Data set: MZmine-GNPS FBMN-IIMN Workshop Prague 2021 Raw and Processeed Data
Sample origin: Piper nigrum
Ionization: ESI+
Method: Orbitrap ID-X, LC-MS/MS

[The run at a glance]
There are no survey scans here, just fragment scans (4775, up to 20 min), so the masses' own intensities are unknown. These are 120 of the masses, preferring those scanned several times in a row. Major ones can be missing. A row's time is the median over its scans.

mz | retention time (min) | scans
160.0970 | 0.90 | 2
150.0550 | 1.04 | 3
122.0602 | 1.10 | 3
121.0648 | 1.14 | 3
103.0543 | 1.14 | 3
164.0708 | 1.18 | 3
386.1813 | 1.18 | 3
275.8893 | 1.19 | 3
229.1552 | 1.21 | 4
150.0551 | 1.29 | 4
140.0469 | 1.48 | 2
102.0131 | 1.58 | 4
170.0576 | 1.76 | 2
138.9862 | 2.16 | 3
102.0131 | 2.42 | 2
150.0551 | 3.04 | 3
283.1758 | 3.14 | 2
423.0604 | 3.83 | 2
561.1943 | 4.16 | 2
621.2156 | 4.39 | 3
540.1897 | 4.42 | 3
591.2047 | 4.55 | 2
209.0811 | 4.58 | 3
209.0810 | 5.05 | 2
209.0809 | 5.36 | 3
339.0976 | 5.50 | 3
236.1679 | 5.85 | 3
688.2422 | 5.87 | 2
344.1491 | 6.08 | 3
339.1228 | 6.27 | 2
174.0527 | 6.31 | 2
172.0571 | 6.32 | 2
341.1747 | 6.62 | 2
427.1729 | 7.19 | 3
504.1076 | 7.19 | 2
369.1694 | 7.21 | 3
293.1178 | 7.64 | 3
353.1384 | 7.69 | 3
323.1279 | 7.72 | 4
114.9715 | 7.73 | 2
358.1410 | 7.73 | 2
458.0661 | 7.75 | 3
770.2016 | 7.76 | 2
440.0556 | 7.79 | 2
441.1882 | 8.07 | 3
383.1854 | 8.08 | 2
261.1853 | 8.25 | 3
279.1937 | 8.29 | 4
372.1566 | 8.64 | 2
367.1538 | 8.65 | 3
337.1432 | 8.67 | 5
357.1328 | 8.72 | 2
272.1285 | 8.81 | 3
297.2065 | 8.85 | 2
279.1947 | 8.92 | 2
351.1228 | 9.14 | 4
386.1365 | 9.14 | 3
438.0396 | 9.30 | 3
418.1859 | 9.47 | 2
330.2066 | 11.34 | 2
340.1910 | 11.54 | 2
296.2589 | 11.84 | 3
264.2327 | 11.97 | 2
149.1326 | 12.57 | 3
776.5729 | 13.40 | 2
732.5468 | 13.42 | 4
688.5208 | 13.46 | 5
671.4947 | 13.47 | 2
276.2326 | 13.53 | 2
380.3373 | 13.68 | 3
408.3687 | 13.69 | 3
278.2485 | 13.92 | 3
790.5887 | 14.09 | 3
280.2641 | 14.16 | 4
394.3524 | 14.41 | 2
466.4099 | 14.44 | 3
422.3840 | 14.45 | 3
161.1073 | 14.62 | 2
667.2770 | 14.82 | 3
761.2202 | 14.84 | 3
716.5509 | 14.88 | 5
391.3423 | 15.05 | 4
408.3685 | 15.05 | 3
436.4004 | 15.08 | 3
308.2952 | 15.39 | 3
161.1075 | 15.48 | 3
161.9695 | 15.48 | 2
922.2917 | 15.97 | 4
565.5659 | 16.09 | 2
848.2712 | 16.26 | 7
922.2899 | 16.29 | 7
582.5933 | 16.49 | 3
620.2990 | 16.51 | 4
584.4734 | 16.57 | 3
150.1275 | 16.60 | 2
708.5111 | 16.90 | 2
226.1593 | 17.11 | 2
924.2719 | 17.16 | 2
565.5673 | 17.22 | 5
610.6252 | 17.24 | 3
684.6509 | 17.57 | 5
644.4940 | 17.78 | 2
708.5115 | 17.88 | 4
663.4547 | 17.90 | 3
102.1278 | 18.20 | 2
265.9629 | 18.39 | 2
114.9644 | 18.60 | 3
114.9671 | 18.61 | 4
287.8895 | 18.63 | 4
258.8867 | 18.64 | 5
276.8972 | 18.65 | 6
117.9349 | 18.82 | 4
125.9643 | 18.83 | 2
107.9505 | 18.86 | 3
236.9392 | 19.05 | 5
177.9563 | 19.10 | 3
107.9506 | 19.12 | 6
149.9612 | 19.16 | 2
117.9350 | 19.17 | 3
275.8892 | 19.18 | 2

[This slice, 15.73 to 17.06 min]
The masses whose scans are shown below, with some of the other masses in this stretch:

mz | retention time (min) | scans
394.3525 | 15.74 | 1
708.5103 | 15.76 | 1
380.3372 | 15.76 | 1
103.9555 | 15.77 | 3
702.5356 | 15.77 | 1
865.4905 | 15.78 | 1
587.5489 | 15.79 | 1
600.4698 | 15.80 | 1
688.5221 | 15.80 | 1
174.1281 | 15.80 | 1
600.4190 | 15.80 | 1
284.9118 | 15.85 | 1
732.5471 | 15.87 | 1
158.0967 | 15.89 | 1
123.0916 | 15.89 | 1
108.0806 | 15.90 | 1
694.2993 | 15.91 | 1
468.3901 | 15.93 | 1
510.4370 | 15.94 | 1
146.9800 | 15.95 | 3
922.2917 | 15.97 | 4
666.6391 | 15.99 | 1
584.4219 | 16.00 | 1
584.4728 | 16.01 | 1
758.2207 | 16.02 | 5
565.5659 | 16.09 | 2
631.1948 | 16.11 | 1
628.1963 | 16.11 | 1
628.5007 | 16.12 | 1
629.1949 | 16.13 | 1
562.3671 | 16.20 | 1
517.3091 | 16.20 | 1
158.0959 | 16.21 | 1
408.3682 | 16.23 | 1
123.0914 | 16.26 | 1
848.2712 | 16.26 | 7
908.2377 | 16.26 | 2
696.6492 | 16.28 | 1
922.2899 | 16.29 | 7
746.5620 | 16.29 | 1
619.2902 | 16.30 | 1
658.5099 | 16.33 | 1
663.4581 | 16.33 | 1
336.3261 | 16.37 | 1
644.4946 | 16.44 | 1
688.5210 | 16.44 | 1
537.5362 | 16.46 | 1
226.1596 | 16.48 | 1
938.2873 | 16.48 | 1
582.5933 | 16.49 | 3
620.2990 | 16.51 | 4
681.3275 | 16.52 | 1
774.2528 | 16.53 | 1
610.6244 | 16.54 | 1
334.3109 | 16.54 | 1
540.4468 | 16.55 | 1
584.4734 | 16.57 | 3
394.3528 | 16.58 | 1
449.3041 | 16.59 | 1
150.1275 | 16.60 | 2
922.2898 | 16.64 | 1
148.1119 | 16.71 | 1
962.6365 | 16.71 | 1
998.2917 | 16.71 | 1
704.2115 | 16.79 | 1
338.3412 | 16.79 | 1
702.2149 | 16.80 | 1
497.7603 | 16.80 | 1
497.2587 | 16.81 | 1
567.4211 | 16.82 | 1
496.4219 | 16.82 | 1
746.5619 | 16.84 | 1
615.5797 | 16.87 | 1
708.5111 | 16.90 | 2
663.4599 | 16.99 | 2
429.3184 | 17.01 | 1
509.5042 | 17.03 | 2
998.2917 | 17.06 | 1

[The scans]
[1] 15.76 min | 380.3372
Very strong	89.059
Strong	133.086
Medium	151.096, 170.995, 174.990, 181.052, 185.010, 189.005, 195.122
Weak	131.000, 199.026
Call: Assigned product ions: 195.122 C8H19O5+, 151.096 C6H15O4+. Likely 3,6,9,12-Tetraoxatetracosan-1-ol, CCCCCCCCCCCCOCCOCCOCCOCCO or a close isomer (C20H42O5, [M+NH4]+).
Possible structures for C20H42O5 [M+NH4]+ (probability): 3,6,9,12-Tetraoxatetracosan-1-ol, CCCCCCCCCCCCOCCOCCOCCOCCO 0.31; something else 0.69

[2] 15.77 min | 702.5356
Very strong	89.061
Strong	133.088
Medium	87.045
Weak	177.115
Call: Best ion formula, uncertain: C35H76NO12+.

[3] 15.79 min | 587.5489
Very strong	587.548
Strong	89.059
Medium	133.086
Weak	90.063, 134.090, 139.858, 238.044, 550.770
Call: [M+Na]+ of C36H72N2O2; a weak lead is N-[2-(hexadecanoylamino)ethyl]octadecanamide, CCCCCCCCCCCCCCCCCC(=O)NCCNC(=O)CCCCCCCCCCCCCCC or something close to it. Another ion of the same compound would help confirm this.

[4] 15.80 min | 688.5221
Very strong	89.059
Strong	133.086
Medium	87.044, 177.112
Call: Fragments: 133.086 C6H13O3+, 89.059 C4H9O2+, 87.044 C4H7O2+. C34H74NO12+; most likely C34H70O12 as [M+NH4]+. No structure assigned. Class: Organooxygen compounds.
Possible structures for C34H70O12 [M+NH4]+ (probability): CCCCCCCCCCCCOCCOCCOCCOCCOCCOCCOCCOCCOCCOCCOCCO 0.36; CCCCCCCCCCC(C)OCCOCCOCCOCCOCCOCCOCCOCCOCCOCCOCCO (in silico) 0.04; something else 0.60

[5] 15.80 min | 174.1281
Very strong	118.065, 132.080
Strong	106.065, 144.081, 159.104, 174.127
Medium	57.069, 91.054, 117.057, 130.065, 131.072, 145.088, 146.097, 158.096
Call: Assigned ions: 132.080 C9H10N+, 118.065 C8H8N+. 2,2,4-Trimethyl-1,2-dihydroquinoline, C12H15N, [M+H]+, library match (level 2). SMILES CC1=CC(C)(C)Nc2ccccc21. (Quinolines and derivatives)

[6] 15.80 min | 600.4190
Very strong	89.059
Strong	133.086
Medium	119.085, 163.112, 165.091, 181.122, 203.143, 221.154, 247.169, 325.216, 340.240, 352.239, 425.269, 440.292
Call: Small ions: 165.091 C10H13O2+, 163.112 C11H15O+, 133.086 C6H13O3+, 119.085 C9H11+, 89.059 C4H9O2+. Often a marker: 133.086 (polyethylene glycol unit), 89.059 (polyethylene glycol unit); isomers are possible.

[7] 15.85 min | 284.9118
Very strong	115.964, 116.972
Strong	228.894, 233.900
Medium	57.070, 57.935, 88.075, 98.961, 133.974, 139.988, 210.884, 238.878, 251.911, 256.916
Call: Reads as inorganic or metal-containing ion.

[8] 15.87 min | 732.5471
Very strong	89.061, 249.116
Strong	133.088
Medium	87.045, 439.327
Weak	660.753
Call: Composition C36H78NO13+; not identified further. A better scan would help confirm this.

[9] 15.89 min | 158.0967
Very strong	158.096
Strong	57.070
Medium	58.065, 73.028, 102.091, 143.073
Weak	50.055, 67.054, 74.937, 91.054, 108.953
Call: Peaks explained: 91.054 C7H7+, 67.054 C5H7+, 58.065 C3H8N+. Best ion formula, uncertain: C11H12N+.

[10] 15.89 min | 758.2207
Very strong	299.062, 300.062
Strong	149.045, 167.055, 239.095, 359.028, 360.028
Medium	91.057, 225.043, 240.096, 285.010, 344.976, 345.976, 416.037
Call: Reads as siloxane background ion.

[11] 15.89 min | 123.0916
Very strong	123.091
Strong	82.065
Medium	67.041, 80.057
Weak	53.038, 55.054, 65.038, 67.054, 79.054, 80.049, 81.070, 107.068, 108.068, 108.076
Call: Ranked ion formulas (unconfirmed): C7H11N2+, score 0.82. Top candidate: [M+H]+ of C7H10N2. Under C7H11N2+: peaks explained: 82.065 C5H8N+, 81.070 C6H9+, 80.049 C5H6N+, 79.054 C6H7+, 65.038 C5H5+, 55.054 C4H7+. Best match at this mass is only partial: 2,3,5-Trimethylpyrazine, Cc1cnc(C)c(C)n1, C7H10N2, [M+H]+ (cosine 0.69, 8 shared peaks).

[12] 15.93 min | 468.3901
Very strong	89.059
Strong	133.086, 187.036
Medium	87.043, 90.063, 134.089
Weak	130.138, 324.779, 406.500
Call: Best ion formula, uncertain: C24H54NO7+.

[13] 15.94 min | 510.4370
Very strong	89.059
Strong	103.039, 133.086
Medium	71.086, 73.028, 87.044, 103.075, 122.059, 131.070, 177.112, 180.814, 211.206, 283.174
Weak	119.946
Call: Fragment formulas: 103.039 C4H7O3+, 87.044 C4H7O2+. [M+NH4]+ of C27H56O7; a weak lead is CCCCCCCCCCCCCCCOCCOCCOCCOCCOCCOCCO or something close to it. Class: Organooxygen compounds.

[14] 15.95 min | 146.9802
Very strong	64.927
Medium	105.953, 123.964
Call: Reads as inorganic or metal-containing ion. A better scan would help confirm this.

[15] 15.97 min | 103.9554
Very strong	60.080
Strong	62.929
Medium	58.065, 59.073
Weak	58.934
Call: No confident match or formula.

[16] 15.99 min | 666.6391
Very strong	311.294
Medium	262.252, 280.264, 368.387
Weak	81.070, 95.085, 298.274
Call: Assigned ions: 311.294 C20H39O2+, 280.264 C18H34NO+, 262.252 C18H32N+. Best ion formula, uncertain: C42H84NO4+.

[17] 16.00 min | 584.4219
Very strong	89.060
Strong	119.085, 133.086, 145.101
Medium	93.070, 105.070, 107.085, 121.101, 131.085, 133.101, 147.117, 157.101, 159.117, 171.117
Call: Small ions: 145.101 C11H13+, 133.086 C6H13O3+, 119.085 C9H11+, 105.070 C8H9+, 89.060 C4H9O2+. Often a marker: 133.086 (polyethylene glycol unit), 89.060 (polyethylene glycol unit); isomers are possible.

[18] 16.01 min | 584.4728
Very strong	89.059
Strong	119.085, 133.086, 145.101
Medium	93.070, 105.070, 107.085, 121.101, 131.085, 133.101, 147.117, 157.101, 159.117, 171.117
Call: C30H66NO9+; most likely C30H62O9 as [M+NH4]+. No structure assigned. A better scan would help confirm this.
Possible structures for C30H62O9 [M+NH4]+ (probability): CCCCCCCCCCCCCCOCCOCCOCCOCCOCCOCCOCCOCCO 0.36; something else 0.64

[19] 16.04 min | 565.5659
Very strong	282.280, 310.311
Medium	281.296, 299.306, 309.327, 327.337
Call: Best ion formula, uncertain: C36H73N2O2+. This spectrum alone may not be enough to confirm it.

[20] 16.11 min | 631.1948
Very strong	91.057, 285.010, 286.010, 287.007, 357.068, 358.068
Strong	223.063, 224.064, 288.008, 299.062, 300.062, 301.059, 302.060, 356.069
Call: No annotation.

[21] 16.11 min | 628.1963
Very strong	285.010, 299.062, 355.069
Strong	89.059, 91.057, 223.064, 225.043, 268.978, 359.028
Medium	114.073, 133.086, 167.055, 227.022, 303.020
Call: Reads as siloxane background ion.

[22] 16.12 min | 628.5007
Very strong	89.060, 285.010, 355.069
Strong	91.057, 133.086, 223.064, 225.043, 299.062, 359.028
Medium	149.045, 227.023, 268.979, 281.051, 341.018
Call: Small ions: 133.086 C6H13O3+, 89.060 C4H9O2+. Often a marker: 133.086 (polyethylene glycol unit), 89.060 (polyethylene glycol unit); isomers are possible.

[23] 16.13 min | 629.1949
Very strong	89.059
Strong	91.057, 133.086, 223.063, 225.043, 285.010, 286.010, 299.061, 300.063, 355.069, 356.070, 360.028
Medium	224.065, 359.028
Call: Reads as siloxane background ion. A better scan would help confirm this.

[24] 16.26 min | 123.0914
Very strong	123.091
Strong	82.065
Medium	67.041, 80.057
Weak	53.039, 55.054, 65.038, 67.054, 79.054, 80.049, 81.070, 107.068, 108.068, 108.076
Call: Level 3: C7H10N2 | [M+H]+ | 2,3,5-Trimethylpyrazine or isomer | Cc1cnc(C)c(C)n1

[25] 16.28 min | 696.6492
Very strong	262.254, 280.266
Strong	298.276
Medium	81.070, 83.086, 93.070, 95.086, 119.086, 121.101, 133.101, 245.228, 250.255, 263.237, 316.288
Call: Peaks explained: 95.086 C7H11+, 93.070 C7H9+, 81.070 C6H9+. Best ion formula, uncertain: C43H86NO5+.

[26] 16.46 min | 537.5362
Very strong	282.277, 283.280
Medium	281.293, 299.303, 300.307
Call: Best ion formula, uncertain: C34H69N2O2+. A better scan would help confirm this.

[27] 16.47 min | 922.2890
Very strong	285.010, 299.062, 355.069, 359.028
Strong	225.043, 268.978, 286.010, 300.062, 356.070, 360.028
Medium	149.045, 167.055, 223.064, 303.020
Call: Reads as siloxane background ion.

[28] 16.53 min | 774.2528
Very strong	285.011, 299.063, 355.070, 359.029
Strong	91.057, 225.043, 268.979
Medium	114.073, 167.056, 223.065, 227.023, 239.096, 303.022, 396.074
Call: Reads as siloxane background ion.

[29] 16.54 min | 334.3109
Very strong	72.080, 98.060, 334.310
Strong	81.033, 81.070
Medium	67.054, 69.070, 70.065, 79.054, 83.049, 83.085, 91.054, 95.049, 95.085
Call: Composition C22H40NO+; not identified further.

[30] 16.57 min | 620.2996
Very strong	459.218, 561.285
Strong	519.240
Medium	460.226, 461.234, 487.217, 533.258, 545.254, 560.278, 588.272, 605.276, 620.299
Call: Mass differences fit CH4O to 588.272, C2H4O2 to 560.278.

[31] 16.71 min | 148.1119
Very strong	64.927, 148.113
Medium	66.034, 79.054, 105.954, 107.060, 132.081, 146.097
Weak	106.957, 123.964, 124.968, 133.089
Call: Small ions: 79.054 C6H7+, 66.034 C4H4N+.

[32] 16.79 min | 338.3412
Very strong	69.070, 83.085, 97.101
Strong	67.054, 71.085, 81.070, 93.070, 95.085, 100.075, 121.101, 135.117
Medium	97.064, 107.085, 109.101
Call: Peaks explained: 97.101 C7H13+, 83.085 C6H11+, 69.070 C5H9+. C22H43NO, seen as [M+H]+: FA 22:1 amide. The chain is known only by its carbons and double bonds. (fatty acid amide)

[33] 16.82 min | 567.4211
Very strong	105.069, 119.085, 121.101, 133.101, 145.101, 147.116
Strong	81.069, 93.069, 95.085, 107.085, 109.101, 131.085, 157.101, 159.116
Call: Peaks explained: 147.116 C11H15+, 145.101 C11H13+, 133.101 C10H13+, 121.101 C9H13+, 119.085 C9H11+, 105.069 C8H9+. Composition C40H55O2+; not identified further. Class: Prenol lipids.

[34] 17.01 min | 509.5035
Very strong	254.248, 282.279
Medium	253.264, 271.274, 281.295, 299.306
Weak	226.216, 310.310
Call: Fragment formulas: 282.279 C18H36NO+, 281.295 C18H37N2+, 254.248 C16H32NO+, 253.264 C16H33N2+. C32H65N2O2+; most likely C32H64N2O2 as [M+H]+. No structure assigned. Class: Fatty Acyls.
Possible structures for C32H64N2O2 [M+H]+ (probability): N-[2-(tetradecanoylamino)ethyl]hexadecanamide, CCCCCCCCCCCCCCCC(=O)NCCNC(=O)CCCCCCCCCCCCC 0.50; something else 0.50

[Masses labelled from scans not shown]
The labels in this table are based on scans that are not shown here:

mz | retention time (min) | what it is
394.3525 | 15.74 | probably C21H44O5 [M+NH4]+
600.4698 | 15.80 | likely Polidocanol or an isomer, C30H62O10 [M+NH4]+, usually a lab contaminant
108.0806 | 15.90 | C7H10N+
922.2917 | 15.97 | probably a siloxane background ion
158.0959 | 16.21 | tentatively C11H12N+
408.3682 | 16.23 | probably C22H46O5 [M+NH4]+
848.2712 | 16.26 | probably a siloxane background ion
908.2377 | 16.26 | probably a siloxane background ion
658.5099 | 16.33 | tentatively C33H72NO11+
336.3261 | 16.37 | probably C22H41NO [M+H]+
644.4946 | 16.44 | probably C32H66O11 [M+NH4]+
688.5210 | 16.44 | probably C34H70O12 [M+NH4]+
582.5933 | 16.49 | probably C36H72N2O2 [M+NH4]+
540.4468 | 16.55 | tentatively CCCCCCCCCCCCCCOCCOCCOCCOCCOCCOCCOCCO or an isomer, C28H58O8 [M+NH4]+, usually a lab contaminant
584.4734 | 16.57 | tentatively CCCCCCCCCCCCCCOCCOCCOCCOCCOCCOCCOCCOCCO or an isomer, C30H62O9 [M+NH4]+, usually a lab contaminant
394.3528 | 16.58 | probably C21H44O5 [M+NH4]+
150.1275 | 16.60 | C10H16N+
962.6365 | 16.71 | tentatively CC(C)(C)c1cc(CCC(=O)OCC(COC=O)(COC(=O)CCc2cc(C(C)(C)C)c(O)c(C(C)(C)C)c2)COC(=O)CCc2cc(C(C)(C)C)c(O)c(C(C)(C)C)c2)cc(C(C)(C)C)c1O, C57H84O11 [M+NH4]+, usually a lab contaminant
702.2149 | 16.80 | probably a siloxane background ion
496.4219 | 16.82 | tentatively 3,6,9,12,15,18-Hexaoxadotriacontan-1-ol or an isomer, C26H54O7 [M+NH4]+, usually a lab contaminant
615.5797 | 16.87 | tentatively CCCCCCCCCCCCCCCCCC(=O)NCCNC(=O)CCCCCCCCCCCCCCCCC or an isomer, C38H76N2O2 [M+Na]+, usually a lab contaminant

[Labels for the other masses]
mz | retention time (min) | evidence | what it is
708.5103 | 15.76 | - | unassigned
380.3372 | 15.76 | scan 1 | likely 3,6,9,12-Tetraoxatetracosan-1-ol or an isomer, C20H42O5 [M+NH4]+, usually a lab contaminant
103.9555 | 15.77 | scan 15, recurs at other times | unassigned (perhaps background, or a peak's tail)
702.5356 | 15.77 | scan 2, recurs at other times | tentatively C35H76NO12+ (perhaps background, or a peak's tail)
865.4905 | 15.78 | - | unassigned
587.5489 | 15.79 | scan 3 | tentatively N-[2-(hexadecanoylamino)ethyl]octadecanamide or an isomer, C36H72N2O2 [M+Na]+, usually a lab contaminant
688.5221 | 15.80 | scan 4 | probably C34H70O12 [M+NH4]+
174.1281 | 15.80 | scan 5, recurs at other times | putatively 2,2,4-Trimethyl-1,2-dihydroquinoline, C12H15N [M+H]+, usually a lab contaminant (perhaps background, or a peak's tail)
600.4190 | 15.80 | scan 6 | unassigned
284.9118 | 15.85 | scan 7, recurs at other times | probably an inorganic or metal-containing ion (perhaps background, or a peak's tail)
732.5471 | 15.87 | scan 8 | probably C36H78NO13+
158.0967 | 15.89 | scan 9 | tentatively C11H12N+
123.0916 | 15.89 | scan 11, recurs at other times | unassigned (perhaps background, or a peak's tail)
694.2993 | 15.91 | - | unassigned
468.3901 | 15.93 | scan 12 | tentatively C24H54NO7+
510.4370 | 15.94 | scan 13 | tentatively CCCCCCCCCCCCCCCOCCOCCOCCOCCOCCOCCO or an isomer, C27H56O7 [M+NH4]+, usually a lab contaminant
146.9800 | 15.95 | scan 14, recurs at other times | probably an inorganic or metal-containing ion (perhaps background, or a peak's tail)
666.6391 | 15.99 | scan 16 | tentatively C42H84NO4+
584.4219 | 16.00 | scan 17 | unassigned
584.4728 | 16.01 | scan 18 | probably C30H62O9 [M+NH4]+
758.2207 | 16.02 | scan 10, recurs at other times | probably a siloxane background ion (perhaps background, or a peak's tail)
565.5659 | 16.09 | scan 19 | tentatively C36H73N2O2+
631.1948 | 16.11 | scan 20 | unassigned
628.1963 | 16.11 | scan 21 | probably a siloxane background ion
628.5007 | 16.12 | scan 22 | unassigned
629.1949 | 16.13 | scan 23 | probably a siloxane background ion
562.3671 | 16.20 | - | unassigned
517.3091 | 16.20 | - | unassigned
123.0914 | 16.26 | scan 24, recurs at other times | tentatively 2,3,5-Trimethylpyrazine or an isomer, C7H10N2 [M+H]+ (perhaps background, or a peak's tail)
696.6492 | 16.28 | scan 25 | tentatively C43H86NO5+
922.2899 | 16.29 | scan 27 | probably a siloxane background ion
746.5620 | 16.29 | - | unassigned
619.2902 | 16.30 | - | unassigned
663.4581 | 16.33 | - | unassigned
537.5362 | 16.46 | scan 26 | tentatively C34H69N2O2+
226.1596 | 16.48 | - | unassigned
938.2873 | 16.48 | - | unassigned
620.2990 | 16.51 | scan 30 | unassigned
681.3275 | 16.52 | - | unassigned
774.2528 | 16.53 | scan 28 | probably a siloxane background ion
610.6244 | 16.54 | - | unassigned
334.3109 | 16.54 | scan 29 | C22H40NO+
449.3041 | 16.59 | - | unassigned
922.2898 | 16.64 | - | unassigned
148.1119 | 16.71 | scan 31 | unassigned
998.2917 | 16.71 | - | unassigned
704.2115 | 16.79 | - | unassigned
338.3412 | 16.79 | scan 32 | putatively FA 22:1 amide, C22H43NO [M+H]+, usually a lab contaminant
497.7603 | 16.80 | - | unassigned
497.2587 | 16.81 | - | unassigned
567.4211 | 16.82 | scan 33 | C40H55O2+
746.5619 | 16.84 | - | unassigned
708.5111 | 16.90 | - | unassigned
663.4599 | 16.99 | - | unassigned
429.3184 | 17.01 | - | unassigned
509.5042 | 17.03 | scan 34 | probably C32H64N2O2 [M+H]+
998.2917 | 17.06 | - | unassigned